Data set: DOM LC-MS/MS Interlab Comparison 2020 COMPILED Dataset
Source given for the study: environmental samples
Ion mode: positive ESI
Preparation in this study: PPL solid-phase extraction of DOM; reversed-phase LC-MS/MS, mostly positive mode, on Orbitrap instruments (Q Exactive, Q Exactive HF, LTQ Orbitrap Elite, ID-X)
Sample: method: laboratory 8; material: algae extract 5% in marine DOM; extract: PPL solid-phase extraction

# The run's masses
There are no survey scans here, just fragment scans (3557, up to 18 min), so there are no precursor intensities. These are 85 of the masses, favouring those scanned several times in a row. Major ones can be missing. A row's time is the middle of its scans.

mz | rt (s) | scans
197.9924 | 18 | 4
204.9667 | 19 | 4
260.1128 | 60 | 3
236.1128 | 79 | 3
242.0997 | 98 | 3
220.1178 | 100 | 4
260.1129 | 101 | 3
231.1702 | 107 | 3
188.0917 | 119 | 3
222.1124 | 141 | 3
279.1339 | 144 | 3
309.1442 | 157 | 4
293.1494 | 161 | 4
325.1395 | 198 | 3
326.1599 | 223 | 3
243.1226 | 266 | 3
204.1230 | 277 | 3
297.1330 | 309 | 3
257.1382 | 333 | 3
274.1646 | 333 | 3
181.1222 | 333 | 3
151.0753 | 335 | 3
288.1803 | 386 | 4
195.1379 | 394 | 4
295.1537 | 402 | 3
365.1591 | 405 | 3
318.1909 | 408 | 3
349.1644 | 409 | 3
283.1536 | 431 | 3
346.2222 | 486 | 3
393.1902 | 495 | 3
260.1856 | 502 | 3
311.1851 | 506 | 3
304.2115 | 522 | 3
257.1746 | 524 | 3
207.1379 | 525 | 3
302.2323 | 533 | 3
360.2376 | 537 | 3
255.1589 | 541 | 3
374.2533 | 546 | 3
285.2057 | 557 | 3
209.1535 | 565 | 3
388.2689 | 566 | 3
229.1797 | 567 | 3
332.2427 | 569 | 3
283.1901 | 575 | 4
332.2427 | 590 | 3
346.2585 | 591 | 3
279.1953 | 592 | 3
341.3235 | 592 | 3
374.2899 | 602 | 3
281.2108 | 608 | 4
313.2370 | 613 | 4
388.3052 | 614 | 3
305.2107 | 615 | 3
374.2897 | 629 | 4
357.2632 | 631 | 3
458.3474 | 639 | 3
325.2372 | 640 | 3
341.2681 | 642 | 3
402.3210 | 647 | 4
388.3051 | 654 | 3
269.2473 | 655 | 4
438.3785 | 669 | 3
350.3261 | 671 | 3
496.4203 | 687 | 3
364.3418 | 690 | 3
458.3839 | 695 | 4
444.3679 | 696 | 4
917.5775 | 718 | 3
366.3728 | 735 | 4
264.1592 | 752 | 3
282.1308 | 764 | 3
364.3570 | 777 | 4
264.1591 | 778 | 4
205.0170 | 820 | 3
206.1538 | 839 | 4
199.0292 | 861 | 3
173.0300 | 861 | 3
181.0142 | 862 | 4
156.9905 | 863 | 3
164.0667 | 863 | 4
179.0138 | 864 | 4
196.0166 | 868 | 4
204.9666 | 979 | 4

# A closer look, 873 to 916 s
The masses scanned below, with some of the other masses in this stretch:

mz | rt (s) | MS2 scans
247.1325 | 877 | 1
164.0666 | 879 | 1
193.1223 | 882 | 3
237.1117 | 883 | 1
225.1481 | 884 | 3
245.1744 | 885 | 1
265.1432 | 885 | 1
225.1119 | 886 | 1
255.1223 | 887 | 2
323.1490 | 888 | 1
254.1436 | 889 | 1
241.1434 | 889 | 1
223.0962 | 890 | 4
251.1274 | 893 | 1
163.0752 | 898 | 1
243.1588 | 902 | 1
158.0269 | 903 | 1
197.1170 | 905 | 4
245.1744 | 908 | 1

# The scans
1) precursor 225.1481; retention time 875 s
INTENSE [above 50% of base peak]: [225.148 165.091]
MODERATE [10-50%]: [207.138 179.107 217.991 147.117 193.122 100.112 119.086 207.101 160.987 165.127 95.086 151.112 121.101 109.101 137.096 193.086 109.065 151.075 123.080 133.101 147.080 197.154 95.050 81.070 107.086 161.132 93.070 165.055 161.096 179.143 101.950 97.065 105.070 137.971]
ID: Ion formula C13H21O3+; adduct and structure open.
Peak formulas, by exact mass:
- 81.070 = C6H9+ (loss of C7H12O3)
- 93.070 = C7H9+ (loss of C6H12O3)
- 95.050 = C6H7O+ (loss of C7H14O2)
- 95.086 = C7H11+ (loss of C6H10O3)
- 97.065 = C6H9O+ (loss of C7H12O2)
- 105.070 = C8H9+ (loss of C5H12O3)
- 107.086 = C8H11+ (loss of C5H10O3)
- 109.065 = C7H9O+ (loss of C6H12O2)
- 109.101 = C8H13+ (loss of C5H8O3)
- 119.086 = C9H11+ (loss of C4H10O3)
- 121.101 = C9H13+ (loss of C4H8O3)
- 123.080 = C8H11O+ (loss of C5H10O2)
- 133.101 = C10H13+ (loss of C3H8O3)
- 137.096 = C9H13O+ (loss of C4H8O2)
- 147.080 = C10H11O+
- 147.117 = C11H15+ (loss of C2H6O3)
- 151.075 = C9H11O2+ (loss of C4H10O)
- 151.112 = C10H15O+ (loss of C3H6O2)
- 161.096 = C11H13O+
- 161.132 = C12H17+ (loss of CH2O2 + H2O)
- 165.091 = C10H13O2+ (loss of C3H8O)
- 165.127 = C11H17O+ (loss of C2H4O2)
- 179.107 = C11H15O2+ (loss of C2H6O)
- 179.143 = C12H19O+ (loss of CH2O2)
- 193.122 = C12H17O2+ (loss of CH4O)
- 197.154 = C12H21O2+ (loss of CO)
- 207.138 = C13H19O2+ (loss of H2O)
- 225.148 = C13H21O3+ (precursor)

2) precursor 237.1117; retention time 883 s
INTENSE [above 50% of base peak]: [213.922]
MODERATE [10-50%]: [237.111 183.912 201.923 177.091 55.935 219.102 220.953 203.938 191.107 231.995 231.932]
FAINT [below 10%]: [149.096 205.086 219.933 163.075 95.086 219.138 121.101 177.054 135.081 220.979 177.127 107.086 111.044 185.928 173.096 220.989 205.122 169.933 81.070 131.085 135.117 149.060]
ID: Ion C13H17O4+, likely [M+H]+ of C13H16O4; structure open. Some main peaks are unassigned, so the spectrum may be mixed.

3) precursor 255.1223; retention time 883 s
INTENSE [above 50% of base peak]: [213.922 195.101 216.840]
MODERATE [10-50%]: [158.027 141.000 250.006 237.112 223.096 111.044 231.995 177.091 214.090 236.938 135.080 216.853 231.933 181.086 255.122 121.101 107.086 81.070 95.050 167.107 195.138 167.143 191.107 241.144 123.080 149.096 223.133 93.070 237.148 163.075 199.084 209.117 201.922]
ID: Best ion formula, uncertain: C13H19O5+.
Peak formulas, by exact mass:
- 81.070 = C6H9+ (loss of C7H10O5)
- 93.070 = C7H9+ (loss of C6H10O5)
- 95.050 = C6H7O+ (loss of C7H12O4)
- 107.086 = C8H11+ (loss of C5H8O5)
- 111.044 = C6H7O2+ (loss of C7H12O3)
- 121.101 = C9H13+ (loss of C4H6O5)
- 123.080 = C8H11O+ (loss of C5H8O4)
- 135.080 = C9H11O+ (loss of C4H8O4)
- 149.096 = C10H13O+ (loss of C3H6O4)
- 163.075 = C10H11O2+ (loss of C3H8O3)
- 167.107 = C10H15O2+ (loss of C3H4O3)
- 167.143 = C11H19O+ (loss of C2O4)
- 177.091 = C11H13O2+ (loss of C2H6O3)
- 181.086 = C10H13O3+ (loss of C3H6O2)
- 191.107 = C12H15O2+ (loss of CH2O2 + H2O)
- 195.101 = C11H15O3+ (loss of C2H4O2)
- 209.117 = C12H17O3+ (loss of CH2O2)
- 223.096 = C12H15O4+ (loss of CH4O)
- 237.112 = C13H17O4+ (loss of H2O)
- 255.122 = C13H19O5+ (precursor)

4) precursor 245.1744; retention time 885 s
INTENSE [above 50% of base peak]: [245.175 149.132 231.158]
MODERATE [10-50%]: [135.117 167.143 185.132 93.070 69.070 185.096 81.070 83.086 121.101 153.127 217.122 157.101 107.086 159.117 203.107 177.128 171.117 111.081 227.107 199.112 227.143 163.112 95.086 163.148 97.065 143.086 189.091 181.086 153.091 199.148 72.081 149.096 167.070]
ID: Ion C13H25O4+, likely [M+H]+ of C13H24O4; structure open.
Peak formulas, by exact mass:
- 69.070 = C5H9+ (loss of C8H16O4)
- 81.070 = C6H9+ (loss of C7H16O4)
- 83.086 = C6H11+ (loss of C7H14O4)
- 93.070 = C7H9+
- 95.086 = C7H11+ (loss of C6H14O4)
- 97.065 = C6H9O+ (loss of C7H16O3)
- 107.086 = C8H11+
- 111.081 = C7H11O+ (loss of C6H14O3)
- 121.101 = C9H13+
- 135.117 = C10H15+
- 143.086 = C11H11+
- 149.096 = C10H13O+
- 149.132 = C11H17+
- 153.127 = C10H17O+ (loss of C3H8O3)
- 157.101 = C12H13+
- 159.117 = C12H15+
- 163.112 = C11H15O+
- 163.148 = C12H19+
- 167.143 = C11H19O+ (loss of C2H6O3)
- 177.128 = C12H17O+
- 245.175 = C13H25O4+ (precursor)
Structure candidates for C13H24O4 [M+H]+, most likely first:
- Brassylic acid, O=C(O)CCCCCCCCCCCC(=O)O: 20%
- 12-methoxy-12-oxododecanoic acid, COC(=O)CCCCCCCCCCC(=O)O: 16%
- other: 64%

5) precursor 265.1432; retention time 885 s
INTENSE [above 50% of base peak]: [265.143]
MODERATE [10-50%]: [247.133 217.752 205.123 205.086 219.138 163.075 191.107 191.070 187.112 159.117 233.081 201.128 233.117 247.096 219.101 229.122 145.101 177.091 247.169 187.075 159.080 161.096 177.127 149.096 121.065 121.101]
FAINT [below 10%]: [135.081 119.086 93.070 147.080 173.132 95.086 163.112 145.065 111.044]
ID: Ion formula C15H21O4+; adduct and structure open.
Peak formulas, by exact mass:
- 93.070 = C7H9+ (loss of C8H12O4)
- 95.086 = C7H11+ (loss of C8H10O4)
- 111.044 = C6H7O2+ (loss of C9H14O2)
- 119.086 = C9H11+ (loss of C6H10O4)
- 121.065 = C8H9O+ (loss of C7H12O3)
- 121.101 = C9H13+ (loss of C6H8O4)
- 135.081 = C9H11O+ (loss of C6H10O3)
- 145.065 = C10H9O+ (loss of C5H12O3)
- 145.101 = C11H13+ (loss of C4H8O4)
- 147.080 = C10H11O+ (loss of C5H10O3)
- 149.096 = C10H13O+ (loss of C5H8O3)
- 159.080 = C11H11O+ (loss of C4H10O3)
- 159.117 = C12H15+ (loss of C3H6O4)
- 161.096 = C11H13O+ (loss of C4H8O3)
- 163.075 = C10H11O2+ (loss of C5H10O2)
- 163.112 = C11H15O+ (loss of C4H6O3)
- 173.132 = C13H17+ (loss of C2H4O4)
- 177.091 = C11H13O2+ (loss of C4H8O2)
- 177.127 = C12H17O+ (loss of C3H4O3)
- 187.075 = C12H11O2+
- 187.112 = C13H15O+ (loss of C2H6O3)
- 191.070 = C11H11O3+ (loss of C4H10O)
- 191.107 = C12H15O2+ (loss of C3H6O2)
- 201.128 = C14H17O+ (loss of CH2O2 + H2O)
- 205.086 = C12H13O3+ (loss of C3H8O)
- 205.123 = C13H17O2+ (loss of C2H4O2)
- 219.101 = C13H15O3+ (loss of C2H6O)
- 219.138 = C14H19O2+ (loss of CH2O2)
- 229.122 = C15H17O2+ (loss of 2 H2O)
- 233.117 = C14H17O3+ (loss of CH4O)
- 247.133 = C15H19O3+ (loss of H2O)
- 265.143 = C15H21O4+ (precursor)

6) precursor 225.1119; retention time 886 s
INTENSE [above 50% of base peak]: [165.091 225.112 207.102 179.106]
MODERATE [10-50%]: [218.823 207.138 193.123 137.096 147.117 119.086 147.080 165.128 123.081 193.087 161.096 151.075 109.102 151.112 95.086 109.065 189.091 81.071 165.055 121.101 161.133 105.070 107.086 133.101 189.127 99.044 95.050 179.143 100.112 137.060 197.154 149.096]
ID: Ion C12H17O4+, likely [M+H]+ of C12H16O4; structure open.
Peak formulas, by exact mass:
- 81.071 = C6H9+ (loss of C6H8O4)
- 95.050 = C6H7O+ (loss of C6H10O3)
- 95.086 = C7H11+ (loss of C5H6O4)
- 99.044 = C5H7O2+ (loss of C7H10O2)
- 105.070 = C8H9+ (loss of C4H8O4)
- 107.086 = C8H11+ (loss of C4H6O4)
- 109.065 = C7H9O+ (loss of C5H8O3)
- 109.102 = C8H13+ (loss of C4H4O4)
- 119.086 = C9H11+ (loss of C3H6O4)
- 121.101 = C9H13+ (loss of C3H4O4)
- 123.081 = C8H11O+ (loss of C4H6O3)
- 133.101 = C10H13+ (loss of C2H4O4)
- 137.060 = C8H9O2+ (loss of C4H8O2)
- 137.096 = C9H13O+ (loss of C3H4O3)
- 147.080 = C10H11O+ (loss of C2H6O3)
- 147.117 = C11H15+ (loss of CH2O4)
- 149.096 = C10H13O+ (loss of C2H4O3)
- 151.075 = C9H11O2+ (loss of C3H6O2)
- 151.112 = C10H15O+ (loss of C2H2O3)
- 161.096 = C11H13O+ (loss of CH2O2 + H2O)
- 165.055 = C9H9O3+ (loss of C3H8O)
- 165.091 = C10H13O2+ (loss of C2H4O2)
- 179.106 = C11H15O2+ (loss of CH2O2)
- 189.091 = C12H13O2+ (loss of 2 H2O)
- 193.087 = C11H13O3+ (loss of CH4O)
- 207.102 = C12H15O3+ (loss of H2O)
- 225.112 = C12H17O4+ (precursor)

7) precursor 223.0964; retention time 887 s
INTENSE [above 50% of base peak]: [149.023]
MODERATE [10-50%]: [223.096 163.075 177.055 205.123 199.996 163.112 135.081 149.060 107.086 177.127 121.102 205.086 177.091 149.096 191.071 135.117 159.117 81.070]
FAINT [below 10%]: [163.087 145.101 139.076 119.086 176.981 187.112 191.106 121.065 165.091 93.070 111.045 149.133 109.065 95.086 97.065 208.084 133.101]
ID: Ion formula C12H15O4+; adduct and structure open.
Peak formulas, by exact mass:
- 81.070 = C6H9+ (loss of C6H6O4)
- 93.070 = C7H9+ (loss of C5H6O4)
- 95.086 = C7H11+ (loss of C5H4O4)
- 97.065 = C6H9O+ (loss of C6H6O3)
- 107.086 = C8H11+ (loss of C4H4O4)
- 109.065 = C7H9O+ (loss of C5H6O3)
- 111.045 = C6H7O2+ (loss of C6H8O2)
- 119.086 = C9H11+ (loss of C3H4O4)
- 121.065 = C8H9O+ (loss of C4H6O3)
- 121.102 = C9H13+ (loss of C3H2O4)
- 133.101 = C10H13+ (loss of C2H2O4)
- 135.081 = C9H11O+ (loss of C3H4O3)
- 135.117 = C10H15+ (loss of C2O4)
- 139.076 = C8H11O2+ (loss of C4H4O2)
- 145.101 = C11H13+ (loss of CH2O4)
- 149.023 = C8H5O3+ (loss of C4H10O)
- 149.060 = C9H9O2+ (loss of C3H6O2)
- 149.096 = C10H13O+ (loss of C2H2O3)
- 163.075 = C10H11O2+ (loss of C2H4O2)
- 165.091 = C10H13O2+ (loss of C2H2O2)
- 177.055 = C10H9O3+ (loss of C2H6O)
- 177.091 = C11H13O2+ (loss of CH2O2)
- 191.071 = C11H11O3+ (loss of CH4O)
- 205.086 = C12H13O3+ (loss of H2O)
- 223.096 = C12H15O4+ (precursor)

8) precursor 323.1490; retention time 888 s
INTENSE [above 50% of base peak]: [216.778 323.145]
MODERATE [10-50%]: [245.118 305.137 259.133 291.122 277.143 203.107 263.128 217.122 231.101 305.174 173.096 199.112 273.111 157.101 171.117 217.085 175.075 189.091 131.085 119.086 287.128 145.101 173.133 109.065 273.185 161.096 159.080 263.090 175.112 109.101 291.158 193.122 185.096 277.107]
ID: Neutral losses: 2 H2O to 287.128, C2H6O to 277.107, C2H4O2 to 263.128, C6H10O5 to 161.096. Fragments with one fitting formula: 173.133 C13H17+, 171.117 C13H15+, 157.101 C12H13+, 145.101 C11H13+, 131.085 C10H11+, 119.086 C9H11+, 109.101 C8H13+, 109.065 C7H9O+. No formula scored well. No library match.

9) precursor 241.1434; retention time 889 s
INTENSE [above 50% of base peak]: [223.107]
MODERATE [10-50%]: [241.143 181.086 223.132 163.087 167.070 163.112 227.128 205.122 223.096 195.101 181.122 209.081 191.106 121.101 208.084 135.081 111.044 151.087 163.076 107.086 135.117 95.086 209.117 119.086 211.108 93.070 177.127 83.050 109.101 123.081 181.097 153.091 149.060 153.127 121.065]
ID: Ion formula C13H21O4+; adduct and structure open.
Peak formulas, by exact mass:
- 83.050 = C5H7O+ (loss of C8H14O3)
- 93.070 = C7H9+ (loss of C6H12O4)
- 95.086 = C7H11+ (loss of C6H10O4)
- 107.086 = C8H11+ (loss of C5H10O4)
- 109.101 = C8H13+ (loss of C5H8O4)
- 111.044 = C6H7O2+ (loss of C7H14O2)
- 119.086 = C9H11+ (loss of C4H10O4)
- 121.065 = C8H9O+ (loss of C5H12O3)
- 121.101 = C9H13+ (loss of C4H8O4)
- 123.081 = C8H11O+ (loss of C5H10O3)
- 135.081 = C9H11O+ (loss of C4H10O3)
- 135.117 = C10H15+ (loss of C3H6O4)
- 153.091 = C9H13O2+ (loss of C4H8O2)
- 153.127 = C10H17O+ (loss of C3H4O3)
- 163.076 = C10H11O2+
- 163.112 = C11H15O+ (loss of C2H6O3)
- 167.070 = C9H11O3+ (loss of C4H10O)
- 177.127 = C12H17O+ (loss of CH2O2 + H2O)
- 181.086 = C10H13O3+ (loss of C3H8O)
- 181.122 = C11H17O2+ (loss of C2H4O2)
- 191.106 = C12H15O2+
- 195.101 = C11H15O3+ (loss of C2H6O)
- 205.122 = C13H17O2+ (loss of 2 H2O)
- 209.117 = C12H17O3+ (loss of CH4O)
- 223.132 = C13H19O3+ (loss of H2O)
- 227.128 = C12H19O4+ (loss of CH2)
- 241.143 = C13H21O4+ (precursor)
Structure candidates for C13H20O4 [M+H]+, most likely first:
- diethyldiallylmalonate, C=CCC(CC=C)(C(=O)OCC)C(=O)OCC: 15%
- Aureonitol B, CCC=CC=C1COC2(CCC(CO)O2)C1O: 4%
- other: 81%

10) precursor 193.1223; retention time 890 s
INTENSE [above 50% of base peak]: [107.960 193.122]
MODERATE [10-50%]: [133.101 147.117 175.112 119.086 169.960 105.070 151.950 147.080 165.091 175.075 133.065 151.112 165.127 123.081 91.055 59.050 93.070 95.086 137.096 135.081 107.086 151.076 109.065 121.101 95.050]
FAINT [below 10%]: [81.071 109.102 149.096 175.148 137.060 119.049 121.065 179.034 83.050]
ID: Ion formula C12H17O2+; adduct and structure open.
Peak formulas, by exact mass:
- 59.050 = C3H7O+ (loss of C9H10O)
- 81.071 = C6H9+ (loss of C6H8O2)
- 83.050 = C5H7O+ (loss of C7H10O)
- 91.055 = C7H7+ (loss of C5H10O2)
- 93.070 = C7H9+ (loss of C5H8O2)
- 95.050 = C6H7O+ (loss of C6H10O)
- 95.086 = C7H11+ (loss of C5H6O2)
- 105.070 = C8H9+ (loss of C4H8O2)
- 107.086 = C8H11+ (loss of C4H6O2)
- 109.065 = C7H9O+ (loss of C5H8O)
- 109.102 = C8H13+ (loss of C4H4O2)
- 119.049 = C8H7O+ (loss of C4H10O)
- 119.086 = C9H11+ (loss of C3H6O2)
- 121.065 = C8H9O+ (loss of C4H8O)
- 121.101 = C9H13+ (loss of C3H4O2)
- 123.081 = C8H11O+ (loss of C4H6O)
- 133.065 = C9H9O+ (loss of C3H8O)
- 133.101 = C10H13+ (loss of C2H4O2)
- 135.081 = C9H11O+ (loss of C3H6O)
- 137.060 = C8H9O2+ (loss of C4H8)
- 137.096 = C9H13O+ (loss of C3H4O)
- 147.080 = C10H11O+ (loss of C2H6O)
- 147.117 = C11H15+ (loss of CH2O2)
- 149.096 = C10H13O+ (loss of C2H4O)
- 151.076 = C9H11O2+ (loss of C3H6)
- 151.112 = C10H15O+ (loss of C2H2O)
- 165.091 = C10H13O2+ (loss of C2H4)
- 165.127 = C11H17O+ (loss of CO)
- 175.112 = C12H15O+ (loss of H2O)
- 193.122 = C12H17O2+ (precursor)

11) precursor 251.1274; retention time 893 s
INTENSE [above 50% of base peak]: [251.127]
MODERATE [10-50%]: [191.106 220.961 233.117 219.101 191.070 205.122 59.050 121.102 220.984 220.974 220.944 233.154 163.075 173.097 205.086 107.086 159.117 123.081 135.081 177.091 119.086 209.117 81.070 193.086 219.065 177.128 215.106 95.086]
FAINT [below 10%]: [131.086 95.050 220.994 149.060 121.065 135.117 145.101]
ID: Ion formula C14H19O4+; adduct and structure open.
Peak formulas, by exact mass:
- 59.050 = C3H7O+ (loss of C11H12O3)
- 81.070 = C6H9+ (loss of C8H10O4)
- 95.050 = C6H7O+ (loss of C8H12O3)
- 95.086 = C7H11+ (loss of C7H8O4)
- 107.086 = C8H11+ (loss of C6H8O4)
- 119.086 = C9H11+ (loss of C5H8O4)
- 121.065 = C8H9O+ (loss of C6H10O3)
- 121.102 = C9H13+ (loss of C5H6O4)
- 123.081 = C8H11O+ (loss of C6H8O3)
- 131.086 = C10H11+ (loss of C4H8O4)
- 135.081 = C9H11O+ (loss of C5H8O3)
- 135.117 = C10H15+ (loss of C4H4O4)
- 145.101 = C11H13+ (loss of C3H6O4)
- 149.060 = C9H9O2+ (loss of C5H10O2)
- 159.117 = C12H15+ (loss of C2H4O4)
- 163.075 = C10H11O2+ (loss of C4H8O2)
- 173.097 = C12H13O+ (loss of C2H6O3)
- 177.091 = C11H13O2+ (loss of C3H6O2)
- 177.128 = C12H17O+ (loss of C2H2O3)
- 191.070 = C11H11O3+ (loss of C3H8O)
- 191.106 = C12H15O2+ (loss of C2H4O2)
- 193.086 = C11H13O3+ (loss of C3H6O)
- 205.086 = C12H13O3+ (loss of C2H6O)
- 205.122 = C13H17O2+ (loss of CH2O2)
- 209.117 = C12H17O3+ (loss of C2H2O)
- 219.101 = C13H15O3+ (loss of CH4O)
- 233.117 = C14H17O3+ (loss of H2O)
- 251.127 = C14H19O4+ (precursor)

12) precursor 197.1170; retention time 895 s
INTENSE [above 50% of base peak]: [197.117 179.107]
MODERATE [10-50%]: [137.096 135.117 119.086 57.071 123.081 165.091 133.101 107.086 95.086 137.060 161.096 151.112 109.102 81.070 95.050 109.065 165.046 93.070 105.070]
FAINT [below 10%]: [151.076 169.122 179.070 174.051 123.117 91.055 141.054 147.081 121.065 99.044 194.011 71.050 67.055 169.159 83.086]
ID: Ion formula C11H17O3+; adduct and structure open. Likely class: Benzofurans.
Peak formulas, by exact mass:
- 57.071 = C4H9+ (loss of C7H8O3)
- 67.055 = C5H7+ (loss of C6H10O3)
- 71.050 = C4H7O+ (loss of C7H10O2)
- 81.070 = C6H9+ (loss of C5H8O3)
- 83.086 = C6H11+ (loss of C5H6O3)
- 91.055 = C7H7+ (loss of C4H10O3)
- 93.070 = C7H9+ (loss of C4H8O3)
- 95.050 = C6H7O+ (loss of C5H10O2)
- 95.086 = C7H11+ (loss of C4H6O3)
- 99.044 = C5H7O2+ (loss of C6H10O)
- 105.070 = C8H9+ (loss of C3H8O3)
- 107.086 = C8H11+ (loss of C3H6O3)
- 109.065 = C7H9O+ (loss of C4H8O2)
- 109.102 = C8H13+ (loss of C3H4O3)
- 119.086 = C9H11+ (loss of C2H6O3)
- 121.065 = C8H9O+ (loss of C3H8O2)
- 123.081 = C8H11O+ (loss of C3H6O2)
- 123.117 = C9H15+ (loss of C2H2O3)
- 133.101 = C10H13+ (loss of CH2O2 + H2O)
- 135.117 = C10H15+ (loss of CH2O3)
- 137.060 = C8H9O2+ (loss of C3H8O)
- 137.096 = C9H13O+ (loss of C2H4O2)
- 141.054 = C7H9O3+ (loss of C4H8)
- 147.081 = C10H11O+
- 151.076 = C9H11O2+ (loss of C2H6O)
- 151.112 = C10H15O+ (loss of CH2O2)
- 161.096 = C11H13O+ (loss of 2 H2O)
- 165.091 = C10H13O2+ (loss of CH4O)
- 169.122 = C10H17O2+ (loss of CO)
- 179.107 = C11H15O2+ (loss of H2O)
- 197.117 = C11H17O3+ (precursor)

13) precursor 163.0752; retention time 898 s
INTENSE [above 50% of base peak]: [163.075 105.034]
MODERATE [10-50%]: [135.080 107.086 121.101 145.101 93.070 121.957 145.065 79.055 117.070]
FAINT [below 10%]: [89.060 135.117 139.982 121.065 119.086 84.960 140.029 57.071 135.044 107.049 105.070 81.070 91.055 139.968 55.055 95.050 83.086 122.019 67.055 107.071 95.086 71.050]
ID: Ion formula C10H11O2+; adduct and structure open.
Peak formulas, by exact mass:
- 55.055 = C4H7+ (loss of C6H4O2)
- 67.055 = C5H7+ (loss of C5H4O2)
- 71.050 = C4H7O+ (loss of C6H4O)
- 79.055 = C6H7+ (loss of C4H4O2)
- 81.070 = C6H9+ (loss of C4H2O2)
- 91.055 = C7H7+ (loss of C3H4O2)
- 93.070 = C7H9+ (loss of C3H2O2)
- 95.050 = C6H7O+ (loss of C4H4O)
- 105.034 = C7H5O+ (loss of C3H6O)
- 105.070 = C8H9+ (loss of C2H2O2)
- 107.049 = C7H7O+ (loss of C3H4O)
- 107.086 = C8H11+ (loss of C2O2)
- 117.070 = C9H9+ (loss of CH2O2)
- 119.086 = C9H11+ (loss of CO2)
- 121.065 = C8H9O+ (loss of C2H2O)
- 135.044 = C8H7O2+ (loss of C2H4)
- 135.080 = C9H11O+ (loss of CO)
- 145.065 = C10H9O+ (loss of H2O)
- 163.075 = C10H11O2+ (precursor)

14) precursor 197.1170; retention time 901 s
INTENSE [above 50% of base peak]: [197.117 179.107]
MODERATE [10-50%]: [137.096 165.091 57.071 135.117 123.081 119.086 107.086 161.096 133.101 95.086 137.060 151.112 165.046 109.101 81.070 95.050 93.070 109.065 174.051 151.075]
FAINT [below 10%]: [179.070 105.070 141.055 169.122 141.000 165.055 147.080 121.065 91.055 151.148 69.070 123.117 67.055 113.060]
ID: Ion formula C11H17O3+; adduct and structure open.
Peak formulas, by exact mass:
- 57.071 = C4H9+ (loss of C7H8O3)
- 67.055 = C5H7+ (loss of C6H10O3)
- 69.070 = C5H9+ (loss of C6H8O3)
- 81.070 = C6H9+ (loss of C5H8O3)
- 91.055 = C7H7+ (loss of C4H10O3)
- 93.070 = C7H9+ (loss of C4H8O3)
- 95.050 = C6H7O+ (loss of C5H10O2)
- 95.086 = C7H11+ (loss of C4H6O3)
- 105.070 = C8H9+ (loss of C3H8O3)
- 107.086 = C8H11+ (loss of C3H6O3)
- 109.065 = C7H9O+ (loss of C4H8O2)
- 109.101 = C8H13+ (loss of C3H4O3)
- 113.060 = C6H9O2+ (loss of C5H8O)
- 119.086 = C9H11+ (loss of C2H6O3)
- 121.065 = C8H9O+ (loss of C3H8O2)
- 123.081 = C8H11O+ (loss of C3H6O2)
- 123.117 = C9H15+ (loss of C2H2O3)
- 133.101 = C10H13+ (loss of CH2O2 + H2O)
- 135.117 = C10H15+ (loss of CH2O3)
- 137.060 = C8H9O2+ (loss of C3H8O)
- 137.096 = C9H13O+ (loss of C2H4O2)
- 141.055 = C7H9O3+ (loss of C4H8)
- 147.080 = C10H11O+
- 151.075 = C9H11O2+ (loss of C2H6O)
- 151.112 = C10H15O+ (loss of CH2O2)
- 161.096 = C11H13O+ (loss of 2 H2O)
- 165.091 = C10H13O2+ (loss of CH4O)
- 169.122 = C10H17O2+ (loss of CO)
- 179.107 = C11H15O2+ (loss of H2O)
- 197.117 = C11H17O3+ (precursor)

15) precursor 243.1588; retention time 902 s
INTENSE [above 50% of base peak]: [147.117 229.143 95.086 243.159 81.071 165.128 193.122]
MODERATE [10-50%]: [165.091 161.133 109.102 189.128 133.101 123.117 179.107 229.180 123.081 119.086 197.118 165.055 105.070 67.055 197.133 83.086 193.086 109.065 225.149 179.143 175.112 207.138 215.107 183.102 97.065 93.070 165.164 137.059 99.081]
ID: Ion C13H23O4+, likely [M+H]+ of C13H22O4; structure open.
Peak formulas, by exact mass:
- 67.055 = C5H7+ (loss of C8H16O4)
- 81.071 = C6H9+ (loss of C7H14O4)
- 83.086 = C6H11+ (loss of C7H12O4)
- 93.070 = C7H9+ (loss of C6H14O4)
- 95.086 = C7H11+ (loss of C6H12O4)
- 97.065 = C6H9O+ (loss of C7H14O3)
- 99.081 = C6H11O+ (loss of C7H12O3)
- 105.070 = C8H9+
- 109.065 = C7H9O+ (loss of C6H14O3)
- 109.102 = C8H13+ (loss of C5H10O4)
- 119.086 = C9H11+
- 123.081 = C8H11O+ (loss of C5H12O3)
- 123.117 = C9H15+ (loss of C4H8O4)
- 133.101 = C10H13+
- 147.117 = C11H15+
- 161.133 = C12H17+
- 165.091 = C10H13O2+
- 165.128 = C11H17O+ (loss of C2H6O3)
- 165.164 = C12H21+ (loss of CH2O4)
- 175.112 = C12H15O+
- 179.107 = C11H15O2+
- 179.143 = C12H19O+ (loss of CH2O2 + H2O)
- 183.102 = C10H15O3+ (loss of C3H8O)
- 189.128 = C13H17O+ (loss of 3 H2O)
- 193.122 = C12H17O2+
- 197.118 = C11H17O3+ (loss of C2H6O)
- 207.138 = C13H19O2+ (loss of 2 H2O)
- 225.149 = C13H21O3+ (loss of H2O)
- 229.143 = C12H21O4+ (loss of CH2)
- 243.159 = C13H23O4+ (precursor)

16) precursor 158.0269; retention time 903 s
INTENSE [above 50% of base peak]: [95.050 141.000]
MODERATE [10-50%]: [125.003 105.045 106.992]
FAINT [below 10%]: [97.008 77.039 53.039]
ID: Ion formula C6H8NO2S+; adduct and structure open. Likely class: Benzene and substituted derivatives.
Peak formulas, by exact mass:
- 53.039 = C4H5+ (loss of C2H3NO2S)
- 77.039 = C6H5+ (loss of H3NO2S)
- 95.050 = C6H7O+ (loss of HNOS)
- 141.000 = C6H5O2S+ (loss of NH3)

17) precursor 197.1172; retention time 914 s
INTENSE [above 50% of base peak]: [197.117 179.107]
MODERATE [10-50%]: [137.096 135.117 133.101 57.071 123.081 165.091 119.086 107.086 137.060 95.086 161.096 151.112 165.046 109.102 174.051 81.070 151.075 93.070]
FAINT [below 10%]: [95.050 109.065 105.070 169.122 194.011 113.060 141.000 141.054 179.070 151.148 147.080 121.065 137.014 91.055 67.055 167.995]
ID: C11H16O3, [M+H]+: Loliolide or an isomer (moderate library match). C1(O)CC(C)(C)C2=CC(=O)OC2(C)C1. Class: Organoheterocyclic compounds > Benzofurans.
Peak formulas, by exact mass:
- 81.070 = C6H9+ (loss of C5H8O3)
- 91.055 = C7H7+ (loss of C4H10O3)
- 93.070 = C7H9+ (loss of C4H8O3)
- 95.050 = C6H7O+ (loss of C5H10O2)
- 95.086 = C7H11+ (loss of C4H6O3)
- 105.070 = C8H9+ (loss of C3H8O3)
- 107.086 = C8H11+ (loss of C3H6O3)
- 109.065 = C7H9O+ (loss of C4H8O2)
- 109.102 = C8H13+ (loss of C3H4O3)
- 113.060 = C6H9O2+ (loss of C5H8O)
- 119.086 = C9H11+ (loss of C2H6O3)
- 121.065 = C8H9O+ (loss of C3H8O2)
- 123.081 = C8H11O+ (loss of C3H6O2)
- 133.101 = C10H13+ (loss of CH2O2 + H2O)
- 135.117 = C10H15+ (loss of CH2O3)
- 137.060 = C8H9O2+ (loss of C3H8O)
- 137.096 = C9H13O+ (loss of C2H4O2)
- 151.075 = C9H11O2+ (loss of C2H6O)
- 151.112 = C10H15O+ (loss of CH2O2)
- 161.096 = C11H13O+ (loss of 2 H2O)
- 169.122 = C10H17O2+ (loss of CO)
- 179.107 = C11H15O2+ (loss of H2O)
- 197.117 = C11H17O3+ (precursor)

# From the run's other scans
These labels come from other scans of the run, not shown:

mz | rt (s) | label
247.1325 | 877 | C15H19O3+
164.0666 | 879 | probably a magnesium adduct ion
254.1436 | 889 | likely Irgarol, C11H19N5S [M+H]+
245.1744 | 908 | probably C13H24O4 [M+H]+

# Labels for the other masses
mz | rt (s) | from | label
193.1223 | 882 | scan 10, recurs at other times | C12H17O2+ (perhaps background, or a peak's tail)
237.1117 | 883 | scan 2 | probably C13H16O4 [M+H]+ (the spectrum may be mixed)
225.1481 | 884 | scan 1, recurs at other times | C13H21O3+ (perhaps background, or a peak's tail)
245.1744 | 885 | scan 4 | probably C13H24O4 [M+H]+
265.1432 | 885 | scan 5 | C15H21O4+
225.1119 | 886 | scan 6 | probably C12H16O4 [M+H]+
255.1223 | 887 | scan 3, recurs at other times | tentatively C13H19O5+ (perhaps background, or a peak's tail)
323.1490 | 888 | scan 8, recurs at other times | unassigned (perhaps background, or a peak's tail)
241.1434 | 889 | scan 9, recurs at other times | C13H21O4+ (perhaps background, or a peak's tail)
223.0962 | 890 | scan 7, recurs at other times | C12H15O4+ (perhaps background, or a peak's tail)
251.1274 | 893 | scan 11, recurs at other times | C14H19O4+ (perhaps background, or a peak's tail)
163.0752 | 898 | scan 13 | C10H11O2+
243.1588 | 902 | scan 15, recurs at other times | probably C13H22O4 [M+H]+ (perhaps background, or a peak's tail)
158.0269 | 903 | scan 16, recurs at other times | C6H8NO2S+ (perhaps background, or a peak's tail)
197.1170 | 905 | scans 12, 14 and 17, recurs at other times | tentatively Loliolide or an isomer, C11H16O3 [M+H]+ (perhaps background, or a peak's tail)